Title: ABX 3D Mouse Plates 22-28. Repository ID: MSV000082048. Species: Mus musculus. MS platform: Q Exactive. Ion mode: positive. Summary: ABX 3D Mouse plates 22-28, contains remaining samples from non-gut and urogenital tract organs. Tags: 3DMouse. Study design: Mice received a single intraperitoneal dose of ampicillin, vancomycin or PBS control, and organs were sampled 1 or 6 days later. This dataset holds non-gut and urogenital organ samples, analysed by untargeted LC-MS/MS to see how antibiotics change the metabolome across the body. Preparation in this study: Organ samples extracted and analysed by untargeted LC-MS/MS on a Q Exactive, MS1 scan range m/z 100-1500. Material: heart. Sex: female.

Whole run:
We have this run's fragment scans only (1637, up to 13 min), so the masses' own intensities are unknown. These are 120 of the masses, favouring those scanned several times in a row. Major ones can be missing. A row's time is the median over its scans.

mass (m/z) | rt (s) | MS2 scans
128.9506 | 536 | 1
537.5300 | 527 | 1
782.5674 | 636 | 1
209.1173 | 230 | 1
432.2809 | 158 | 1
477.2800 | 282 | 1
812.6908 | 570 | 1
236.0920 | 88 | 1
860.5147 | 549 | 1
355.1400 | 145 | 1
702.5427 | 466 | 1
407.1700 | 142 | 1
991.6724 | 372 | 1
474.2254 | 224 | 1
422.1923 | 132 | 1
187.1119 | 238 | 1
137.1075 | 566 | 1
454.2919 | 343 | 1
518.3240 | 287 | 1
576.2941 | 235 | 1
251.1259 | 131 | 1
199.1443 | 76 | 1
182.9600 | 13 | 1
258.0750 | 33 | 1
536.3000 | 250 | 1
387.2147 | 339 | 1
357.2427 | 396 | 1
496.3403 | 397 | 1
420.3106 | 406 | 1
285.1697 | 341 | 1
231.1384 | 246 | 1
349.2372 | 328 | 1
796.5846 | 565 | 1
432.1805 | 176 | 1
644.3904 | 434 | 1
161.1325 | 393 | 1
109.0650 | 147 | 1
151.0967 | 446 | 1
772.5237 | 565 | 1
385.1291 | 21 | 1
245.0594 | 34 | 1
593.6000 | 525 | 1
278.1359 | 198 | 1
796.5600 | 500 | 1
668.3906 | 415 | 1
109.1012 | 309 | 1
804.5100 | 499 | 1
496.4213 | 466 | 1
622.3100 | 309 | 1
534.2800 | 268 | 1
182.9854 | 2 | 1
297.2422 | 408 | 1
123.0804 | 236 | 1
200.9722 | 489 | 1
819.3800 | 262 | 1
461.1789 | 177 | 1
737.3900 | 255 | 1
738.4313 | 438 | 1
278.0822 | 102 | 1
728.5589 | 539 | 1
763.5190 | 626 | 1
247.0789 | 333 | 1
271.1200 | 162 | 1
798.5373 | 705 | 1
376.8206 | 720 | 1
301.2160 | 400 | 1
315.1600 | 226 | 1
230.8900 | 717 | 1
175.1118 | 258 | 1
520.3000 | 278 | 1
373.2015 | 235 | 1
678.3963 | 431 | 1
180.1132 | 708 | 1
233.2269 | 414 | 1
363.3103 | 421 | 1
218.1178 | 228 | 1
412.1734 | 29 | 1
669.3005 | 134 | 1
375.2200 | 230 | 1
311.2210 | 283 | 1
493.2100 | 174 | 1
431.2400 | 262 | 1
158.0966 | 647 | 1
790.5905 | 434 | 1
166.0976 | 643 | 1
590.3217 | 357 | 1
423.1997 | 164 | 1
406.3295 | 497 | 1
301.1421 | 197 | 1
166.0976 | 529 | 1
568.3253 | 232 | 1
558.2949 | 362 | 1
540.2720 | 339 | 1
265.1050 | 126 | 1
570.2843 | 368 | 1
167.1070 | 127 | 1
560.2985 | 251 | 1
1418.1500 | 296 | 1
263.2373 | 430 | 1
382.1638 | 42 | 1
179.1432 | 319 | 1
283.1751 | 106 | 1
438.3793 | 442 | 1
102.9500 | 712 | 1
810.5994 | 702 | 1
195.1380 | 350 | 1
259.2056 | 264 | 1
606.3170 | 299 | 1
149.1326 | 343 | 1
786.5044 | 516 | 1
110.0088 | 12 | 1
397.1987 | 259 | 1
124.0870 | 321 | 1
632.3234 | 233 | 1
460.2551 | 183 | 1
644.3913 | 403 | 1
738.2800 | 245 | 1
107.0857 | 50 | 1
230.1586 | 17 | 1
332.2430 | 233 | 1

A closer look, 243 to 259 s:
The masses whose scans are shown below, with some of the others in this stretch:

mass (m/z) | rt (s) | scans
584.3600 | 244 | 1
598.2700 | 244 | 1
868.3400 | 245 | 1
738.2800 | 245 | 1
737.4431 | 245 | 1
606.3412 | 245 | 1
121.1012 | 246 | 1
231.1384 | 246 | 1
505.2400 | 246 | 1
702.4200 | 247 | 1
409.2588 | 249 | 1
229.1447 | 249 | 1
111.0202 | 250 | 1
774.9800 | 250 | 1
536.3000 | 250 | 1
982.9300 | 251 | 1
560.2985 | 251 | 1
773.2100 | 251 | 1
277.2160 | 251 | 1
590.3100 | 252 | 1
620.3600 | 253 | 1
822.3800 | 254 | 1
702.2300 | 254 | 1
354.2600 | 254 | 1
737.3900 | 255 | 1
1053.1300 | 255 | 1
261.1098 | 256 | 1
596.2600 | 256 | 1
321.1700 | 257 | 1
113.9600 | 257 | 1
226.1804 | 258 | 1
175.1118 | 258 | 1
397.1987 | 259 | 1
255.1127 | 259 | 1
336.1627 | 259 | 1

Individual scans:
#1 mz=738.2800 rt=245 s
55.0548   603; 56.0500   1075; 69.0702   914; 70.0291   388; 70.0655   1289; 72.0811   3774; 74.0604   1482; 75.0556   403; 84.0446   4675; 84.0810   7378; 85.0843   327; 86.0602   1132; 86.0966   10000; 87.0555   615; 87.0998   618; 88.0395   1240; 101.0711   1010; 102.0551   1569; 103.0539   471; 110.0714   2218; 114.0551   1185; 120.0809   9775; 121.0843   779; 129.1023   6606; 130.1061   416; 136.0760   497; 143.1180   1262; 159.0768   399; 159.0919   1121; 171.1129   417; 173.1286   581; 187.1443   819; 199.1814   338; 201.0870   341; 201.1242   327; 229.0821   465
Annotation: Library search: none. Formula: undetermined. Low-mass fragments fit 159.0919 C10H11N2+, 143.1180 C7H15N2O+, 129.1023 C6H13N2O+, 120.0809 C8H10N+, 114.0551 C5H8NO2+, 110.0714 C5H8N3+, 102.0551 C4H8NO2+, 101.0711 C4H9N2O+, 88.0395 C3H6NO2+, 87.0555 C3H7N2O+, 86.0966 C5H12N+, 86.0602 C4H8NO+, 84.0810 C5H10N+, 84.0446 C4H6NO+, 74.0604 C3H8NO+, 72.0811 C4H10N+, 70.0655 C4H8N+, 69.0702 C5H9+, 56.0500 C3H6N+, 55.0548 C4H7+.

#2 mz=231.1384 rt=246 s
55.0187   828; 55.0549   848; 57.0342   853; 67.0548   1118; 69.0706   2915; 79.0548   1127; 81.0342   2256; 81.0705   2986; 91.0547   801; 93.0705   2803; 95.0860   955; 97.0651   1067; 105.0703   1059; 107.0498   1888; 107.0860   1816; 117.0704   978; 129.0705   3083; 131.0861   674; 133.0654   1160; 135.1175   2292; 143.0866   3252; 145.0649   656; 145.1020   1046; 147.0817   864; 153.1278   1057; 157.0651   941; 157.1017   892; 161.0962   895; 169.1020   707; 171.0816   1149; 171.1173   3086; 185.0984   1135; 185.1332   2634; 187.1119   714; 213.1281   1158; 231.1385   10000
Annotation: Ion formula C15H19O2+; adduct and structure open. Confidence 1.00.
Assigned peaks: 55.0187: C3H3O+ loss of C12H16O; 55.0549: C4H7+ loss of C11H12O2; 57.0342: C3H5O+ loss of C12H14O; 67.0548: C5H7+ loss of C10H12O2; 69.0706: C5H9+ loss of C10H10O2; 79.0548: C6H7+ loss of C9H12O2; 81.0342: C5H5O+ loss of C10H14O; 81.0705: C6H9+ loss of C9H10O2; 91.0547: C7H7+ loss of C8H12O2; 93.0705: C7H9+ loss of C8H10O2; 95.0860: C7H11+ loss of C8H8O2; 97.0651: C6H9O+ loss of C9H10O; 105.0703: C8H9+ loss of C7H10O2; 107.0498: C7H7O+ loss of C8H12O; 107.0860: C8H11+ loss of C7H8O2; 117.0704: C9H9+ loss of C6H10O2; 129.0705: C10H9+ loss of C5H10O2; 131.0861: C10H11+ loss of C5H8O2; 133.0654: C9H9O+ loss of C6H10O; 135.1175: C10H15+ loss of C5H4O2; 143.0866: C11H11+ loss of C4H8O2; 145.0649: C10H9O+ loss of C5H10O; 145.1020: C11H13+ loss of C4H6O2; 157.0651: C11H9O+ loss of C4H10O; 157.1017: C12H13+ loss of C3H6O2; 161.0962: C11H13O+ loss of C4H6O; 169.1020: C13H13+ loss of C2H6O2; 171.0816: C12H11O+ loss of C3H8O; 171.1173: C13H15+ loss of C2H4O2; 185.1332: C14H17+ loss of CH2O2; 187.1119: C13H15O+ loss of C2H4O; 213.1281: C15H17O+ loss of H2O; 231.1385: C15H19O2+ precursor

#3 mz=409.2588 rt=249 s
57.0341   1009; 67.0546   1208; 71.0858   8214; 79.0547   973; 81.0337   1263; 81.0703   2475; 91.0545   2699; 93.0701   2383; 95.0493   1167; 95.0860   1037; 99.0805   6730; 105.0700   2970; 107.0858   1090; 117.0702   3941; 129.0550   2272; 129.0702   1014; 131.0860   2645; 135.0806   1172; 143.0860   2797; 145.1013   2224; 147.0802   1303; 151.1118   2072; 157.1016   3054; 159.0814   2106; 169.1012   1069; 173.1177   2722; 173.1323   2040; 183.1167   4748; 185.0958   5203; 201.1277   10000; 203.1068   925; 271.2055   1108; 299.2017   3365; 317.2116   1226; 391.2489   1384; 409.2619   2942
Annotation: Ion formula C23H37O6+; adduct and structure open. Confidence 1.00. Class: Fatty Acyls.
Assigned peaks: 57.0341: C3H5O+; 67.0546: C5H7+; 71.0858: C5H11+; 79.0547: C6H7+; 81.0337: C5H5O+; 81.0703: C6H9+; 91.0545: C7H7+; 93.0701: C7H9+; 95.0493: C6H7O+; 95.0860: C7H11+; 99.0805: C6H11O+; 105.0700: C8H9+; 107.0858: C8H11+; 117.0702: C9H9+; 129.0550: C6H9O3+; 129.0702: C10H9+; 131.0860: C10H11+; 135.0806: C9H11O+; 143.0860: C11H11+; 145.1013: C11H13+; 147.0802: C10H11O+; 151.1118: C10H15O+; 157.1016: C12H13+; 159.0814: C11H11O+; 169.1012: C13H13+; 173.1177: C9H17O3+; 173.1323: C13H17+; 183.1167: C14H15+; 185.0958: C13H13O+; 201.1277: C14H17O+; 203.1068: C13H15O2+; 271.2055: C19H27O+ loss of C4H10O5; 299.2017: C20H27O2+; 317.2116: C20H29O3+ loss of C3H8O3; 391.2489: C23H35O5+ loss of H2O; 409.2619: C23H37O6+ precursor

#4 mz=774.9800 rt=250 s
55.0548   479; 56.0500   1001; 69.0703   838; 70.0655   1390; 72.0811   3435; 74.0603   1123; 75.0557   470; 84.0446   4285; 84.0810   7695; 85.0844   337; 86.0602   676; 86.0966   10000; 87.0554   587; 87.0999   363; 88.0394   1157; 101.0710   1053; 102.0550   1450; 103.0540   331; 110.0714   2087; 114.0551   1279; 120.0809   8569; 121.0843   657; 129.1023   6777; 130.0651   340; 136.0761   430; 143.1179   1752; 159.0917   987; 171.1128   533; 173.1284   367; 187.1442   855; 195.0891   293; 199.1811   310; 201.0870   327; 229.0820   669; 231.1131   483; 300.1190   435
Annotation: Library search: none. Formula: undetermined. Low-mass fragments fit 159.0917 C10H11N2+, 143.1179 C7H15N2O+, 129.1023 C6H13N2O+, 120.0809 C8H10N+, 114.0551 C5H8NO2+, 110.0714 C5H8N3+, 102.0550 C4H8NO2+, 101.0710 C4H9N2O+, 88.0394 C3H6NO2+, 87.0554 C3H7N2O+, 86.0966 C5H12N+, 86.0602 C4H8NO+, 84.0810 C5H10N+, 84.0446 C4H6NO+, 74.0603 C3H8NO+, 72.0811 C4H10N+, 70.0655 C4H8N+, 69.0703 C5H9+, 56.0500 C3H6N+.

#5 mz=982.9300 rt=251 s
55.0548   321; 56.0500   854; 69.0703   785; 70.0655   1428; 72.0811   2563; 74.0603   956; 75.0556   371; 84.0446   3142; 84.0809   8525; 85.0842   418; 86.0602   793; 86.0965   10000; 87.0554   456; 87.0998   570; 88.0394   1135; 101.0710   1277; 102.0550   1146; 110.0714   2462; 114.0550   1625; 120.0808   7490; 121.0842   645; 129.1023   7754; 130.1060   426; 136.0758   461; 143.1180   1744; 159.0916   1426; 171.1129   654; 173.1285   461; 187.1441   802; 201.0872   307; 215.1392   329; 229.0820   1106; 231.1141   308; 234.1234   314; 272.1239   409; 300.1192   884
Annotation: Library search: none. Formula: undetermined. Low-mass fragments fit 159.0916 C10H11N2+, 143.1180 C7H15N2O+, 129.1023 C6H13N2O+, 120.0808 C8H10N+, 114.0550 C5H8NO2+, 110.0714 C5H8N3+, 102.0550 C4H8NO2+, 101.0710 C4H9N2O+, 88.0394 C3H6NO2+, 86.0965 C5H12N+, 86.0602 C4H8NO+, 84.0809 C5H10N+, 84.0446 C4H6NO+, 74.0603 C3H8NO+, 72.0811 C4H10N+, 70.0655 C4H8N+, 69.0703 C5H9+, 56.0500 C3H6N+.

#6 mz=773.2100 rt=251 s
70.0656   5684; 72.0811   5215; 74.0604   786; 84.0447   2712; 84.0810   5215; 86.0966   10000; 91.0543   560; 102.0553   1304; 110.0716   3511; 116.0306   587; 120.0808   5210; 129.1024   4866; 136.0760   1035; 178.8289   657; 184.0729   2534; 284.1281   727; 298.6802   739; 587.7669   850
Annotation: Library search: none. Formula: undetermined. Low-mass fragments fit 136.0760 C8H10NO+, 129.1024 C6H13N2O+, 120.0808 C8H10N+, 102.0553 C4H8NO2+, 91.0543 C7H7+, 86.0966 C5H12N+, 84.0810 C5H10N+, 84.0447 C4H6NO+, 74.0604 C3H8NO+, 72.0811 C4H10N+, 70.0656 C4H8N+.

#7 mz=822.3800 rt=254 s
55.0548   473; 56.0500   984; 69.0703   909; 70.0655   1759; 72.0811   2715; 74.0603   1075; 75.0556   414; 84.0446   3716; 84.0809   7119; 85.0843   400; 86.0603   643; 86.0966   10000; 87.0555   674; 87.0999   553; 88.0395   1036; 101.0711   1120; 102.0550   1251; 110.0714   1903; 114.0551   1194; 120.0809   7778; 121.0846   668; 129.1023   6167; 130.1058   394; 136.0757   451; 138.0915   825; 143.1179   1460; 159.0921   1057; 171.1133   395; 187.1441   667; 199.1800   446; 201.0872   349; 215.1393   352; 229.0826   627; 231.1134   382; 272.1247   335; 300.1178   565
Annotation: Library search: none. Formula: undetermined. Low-mass fragments fit 159.0921 C10H11N2+, 138.0915 C8H12NO+, 129.1023 C6H13N2O+, 120.0809 C8H10N+, 114.0551 C5H8NO2+, 110.0714 C5H8N3+, 102.0550 C4H8NO2+, 101.0711 C4H9N2O+, 88.0395 C3H6NO2+, 87.0555 C3H7N2O+, 86.0966 C5H12N+, 86.0603 C4H8NO+, 84.0809 C5H10N+, 84.0446 C4H6NO+, 74.0603 C3H8NO+, 72.0811 C4H10N+, 70.0655 C4H8N+, 69.0703 C5H9+, 56.0500 C3H6N+.

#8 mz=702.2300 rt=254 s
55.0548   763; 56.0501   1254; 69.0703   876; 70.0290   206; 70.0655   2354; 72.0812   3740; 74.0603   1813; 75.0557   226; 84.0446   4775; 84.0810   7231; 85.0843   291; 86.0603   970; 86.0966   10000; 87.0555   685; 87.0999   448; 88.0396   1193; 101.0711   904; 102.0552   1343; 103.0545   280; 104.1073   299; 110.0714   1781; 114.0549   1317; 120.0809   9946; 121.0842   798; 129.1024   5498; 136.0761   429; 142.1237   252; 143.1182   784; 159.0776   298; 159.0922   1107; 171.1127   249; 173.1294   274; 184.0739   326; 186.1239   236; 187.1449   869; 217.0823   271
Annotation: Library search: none. Tentative formulas, best first: C36H36N3O12+, score 0.11. Low-mass fragments fit 159.0922 C10H11N2+, 143.1182 C7H15N2O+, 129.1024 C6H13N2O+, 120.0809 C8H10N+, 114.0549 C5H8NO2+, 110.0714 C5H8N3+, 102.0552 C4H8NO2+, 101.0711 C4H9N2O+, 88.0396 C3H6NO2+, 87.0555 C3H7N2O+, 86.0966 C5H12N+, 86.0603 C4H8NO+, 84.0810 C5H10N+, 84.0446 C4H6NO+, 74.0603 C3H8NO+, 72.0812 C4H10N+, 70.0655 C4H8N+, 69.0703 C5H9+, 56.0501 C3H6N+, 55.0548 C4H7+.

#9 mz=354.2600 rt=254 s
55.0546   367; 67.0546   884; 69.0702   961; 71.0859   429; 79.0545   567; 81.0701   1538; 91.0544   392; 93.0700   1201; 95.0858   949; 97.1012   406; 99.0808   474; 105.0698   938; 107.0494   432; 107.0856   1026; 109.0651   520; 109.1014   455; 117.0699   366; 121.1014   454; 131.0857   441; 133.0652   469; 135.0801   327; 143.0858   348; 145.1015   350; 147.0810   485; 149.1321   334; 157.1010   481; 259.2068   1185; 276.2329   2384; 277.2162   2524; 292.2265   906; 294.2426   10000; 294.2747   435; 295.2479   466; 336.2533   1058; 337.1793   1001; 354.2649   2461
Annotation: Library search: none. Formula: undetermined. Low-mass fragments fit 109.0651 C7H9O+, 107.0856 C8H11+, 105.0698 C8H9+, 95.0858 C7H11+, 93.0700 C7H9+, 81.0701 C6H9+, 79.0545 C6H7+, 69.0702 C5H9+, 67.0546 C5H7+.

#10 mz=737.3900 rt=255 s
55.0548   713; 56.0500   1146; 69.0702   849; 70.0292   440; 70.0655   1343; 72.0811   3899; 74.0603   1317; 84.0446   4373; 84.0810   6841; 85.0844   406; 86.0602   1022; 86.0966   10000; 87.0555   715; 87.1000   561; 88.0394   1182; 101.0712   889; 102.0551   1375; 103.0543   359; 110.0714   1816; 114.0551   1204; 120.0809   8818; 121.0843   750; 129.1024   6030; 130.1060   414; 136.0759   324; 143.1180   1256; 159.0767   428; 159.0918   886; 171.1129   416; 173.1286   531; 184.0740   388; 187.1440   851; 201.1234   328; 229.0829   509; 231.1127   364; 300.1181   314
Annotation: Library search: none. Formula: undetermined. Low-mass fragments fit 159.0918 C10H11N2+, 143.1180 C7H15N2O+, 129.1024 C6H13N2O+, 120.0809 C8H10N+, 114.0551 C5H8NO2+, 110.0714 C5H8N3+, 102.0551 C4H8NO2+, 101.0712 C4H9N2O+, 88.0394 C3H6NO2+, 87.0555 C3H7N2O+, 86.0966 C5H12N+, 86.0602 C4H8NO+, 84.0810 C5H10N+, 84.0446 C4H6NO+, 74.0603 C3H8NO+, 72.0811 C4H10N+, 70.0655 C4H8N+, 69.0702 C5H9+, 56.0500 C3H6N+, 55.0548 C4H7+.

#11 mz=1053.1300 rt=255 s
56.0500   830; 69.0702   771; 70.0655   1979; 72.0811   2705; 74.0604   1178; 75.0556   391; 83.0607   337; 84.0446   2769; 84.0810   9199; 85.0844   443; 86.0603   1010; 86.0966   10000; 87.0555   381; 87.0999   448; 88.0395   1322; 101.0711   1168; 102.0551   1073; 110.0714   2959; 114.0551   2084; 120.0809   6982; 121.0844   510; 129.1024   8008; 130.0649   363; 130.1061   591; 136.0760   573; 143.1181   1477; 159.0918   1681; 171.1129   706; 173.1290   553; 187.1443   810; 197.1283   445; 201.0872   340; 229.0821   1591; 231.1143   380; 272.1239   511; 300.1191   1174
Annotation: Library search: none. Formula: undetermined. Low-mass fragments fit 173.1290 C8H17N2O2+, 159.0918 C10H11N2+, 143.1181 C7H15N2O+, 136.0760 C8H10NO+, 129.1024 C6H13N2O+, 120.0809 C8H10N+, 114.0551 C5H8NO2+, 110.0714 C5H8N3+, 102.0551 C4H8NO2+, 101.0711 C4H9N2O+, 88.0395 C3H6NO2+, 86.0966 C5H12N+, 86.0603 C4H8NO+, 84.0810 C5H10N+, 84.0446 C4H6NO+, 74.0604 C3H8NO+, 72.0811 C4H10N+, 70.0655 C4H8N+, 69.0702 C5H9+, 56.0500 C3H6N+.

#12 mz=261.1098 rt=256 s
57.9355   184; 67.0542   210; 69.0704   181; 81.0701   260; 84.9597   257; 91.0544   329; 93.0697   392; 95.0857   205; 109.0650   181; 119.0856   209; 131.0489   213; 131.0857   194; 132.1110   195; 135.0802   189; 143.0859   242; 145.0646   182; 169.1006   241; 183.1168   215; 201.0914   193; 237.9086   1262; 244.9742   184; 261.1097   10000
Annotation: Ion formula probably C13H18NaO4+. This ion alone may not settle the call. Confidence 0.88.
Assigned peaks: 67.0542: C5H7+ loss of C8H11NaO4; 69.0704: C5H9+ loss of C8H9NaO4; 81.0701: C6H9+ loss of C7H9NaO4; 91.0544: C7H7+ loss of C6H11NaO4; 93.0697: C7H9+ loss of C6H9NaO4; 95.0857: C7H11+ loss of C6H7NaO4; 109.0650: C7H9O+ loss of C6H9NaO3; 119.0856: C9H11+ loss of C4H7NaO4; 131.0489: C9H7O+; 131.0857: C10H11+ loss of C3H7NaO4; 135.0802: C9H11O+ loss of C4H7NaO3; 143.0859: C11H11+; 145.0646: C10H9O+; 169.1006: C13H13+; 201.0914: C13H13O2+; 261.1097: C13H18NaO4+ precursor

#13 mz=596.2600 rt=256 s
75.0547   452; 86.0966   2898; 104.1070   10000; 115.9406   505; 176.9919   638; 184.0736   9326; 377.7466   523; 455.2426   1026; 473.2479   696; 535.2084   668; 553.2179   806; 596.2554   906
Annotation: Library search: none. Formula: undetermined. Neutral losses: C2H8NO4P to 455.2426. Low-mass fragments fit 104.1070 C5H14NO+, 86.0966 C5H12N+.

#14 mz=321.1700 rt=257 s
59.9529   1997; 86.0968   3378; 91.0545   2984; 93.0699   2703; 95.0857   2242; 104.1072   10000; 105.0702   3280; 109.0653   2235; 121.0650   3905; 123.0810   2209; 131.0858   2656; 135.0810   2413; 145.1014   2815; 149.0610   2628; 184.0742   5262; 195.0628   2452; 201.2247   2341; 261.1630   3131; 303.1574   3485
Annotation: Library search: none. Formula: undetermined. Low-mass fragments fit 145.1014 C11H13+, 135.0810 C9H11O+, 131.0858 C10H11+, 123.0810 C8H11O+, 121.0650 C8H9O+, 109.0653 C7H9O+, 105.0702 C8H9+, 104.1072 C5H14NO+, 95.0857 C7H11+, 93.0699 C7H9+, 91.0545 C7H7+, 86.0968 C5H12N+.

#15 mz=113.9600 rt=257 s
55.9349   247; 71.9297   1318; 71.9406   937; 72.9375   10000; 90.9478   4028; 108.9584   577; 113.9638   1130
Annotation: Likely inorganic or metal-containing ion. Confidence 0.80.

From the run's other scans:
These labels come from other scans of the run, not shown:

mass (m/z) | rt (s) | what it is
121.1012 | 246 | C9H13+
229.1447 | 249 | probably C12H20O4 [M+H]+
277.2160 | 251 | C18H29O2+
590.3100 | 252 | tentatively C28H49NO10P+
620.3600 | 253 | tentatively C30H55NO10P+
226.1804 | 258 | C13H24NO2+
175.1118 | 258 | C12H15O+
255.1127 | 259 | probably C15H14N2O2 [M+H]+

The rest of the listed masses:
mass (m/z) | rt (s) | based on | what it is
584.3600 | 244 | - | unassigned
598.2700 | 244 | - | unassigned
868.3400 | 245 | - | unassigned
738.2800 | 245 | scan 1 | unassigned
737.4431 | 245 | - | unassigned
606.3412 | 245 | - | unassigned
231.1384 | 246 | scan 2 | C15H19O2+
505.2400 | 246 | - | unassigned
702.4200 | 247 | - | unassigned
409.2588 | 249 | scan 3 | C23H37O6+
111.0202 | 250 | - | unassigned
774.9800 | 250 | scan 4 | unassigned
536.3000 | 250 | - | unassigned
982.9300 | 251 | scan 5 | unassigned
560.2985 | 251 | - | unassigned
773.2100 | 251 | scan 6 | unassigned
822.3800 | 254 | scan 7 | unassigned
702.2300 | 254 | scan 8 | unassigned
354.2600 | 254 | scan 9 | unassigned
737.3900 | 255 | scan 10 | unassigned
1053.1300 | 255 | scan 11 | unassigned
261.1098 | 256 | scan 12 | tentatively C13H18NaO4+
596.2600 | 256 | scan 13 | unassigned
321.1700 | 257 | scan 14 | unassigned
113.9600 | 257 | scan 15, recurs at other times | probably an inorganic or metal-containing ion (perhaps background, or a peak's tail)
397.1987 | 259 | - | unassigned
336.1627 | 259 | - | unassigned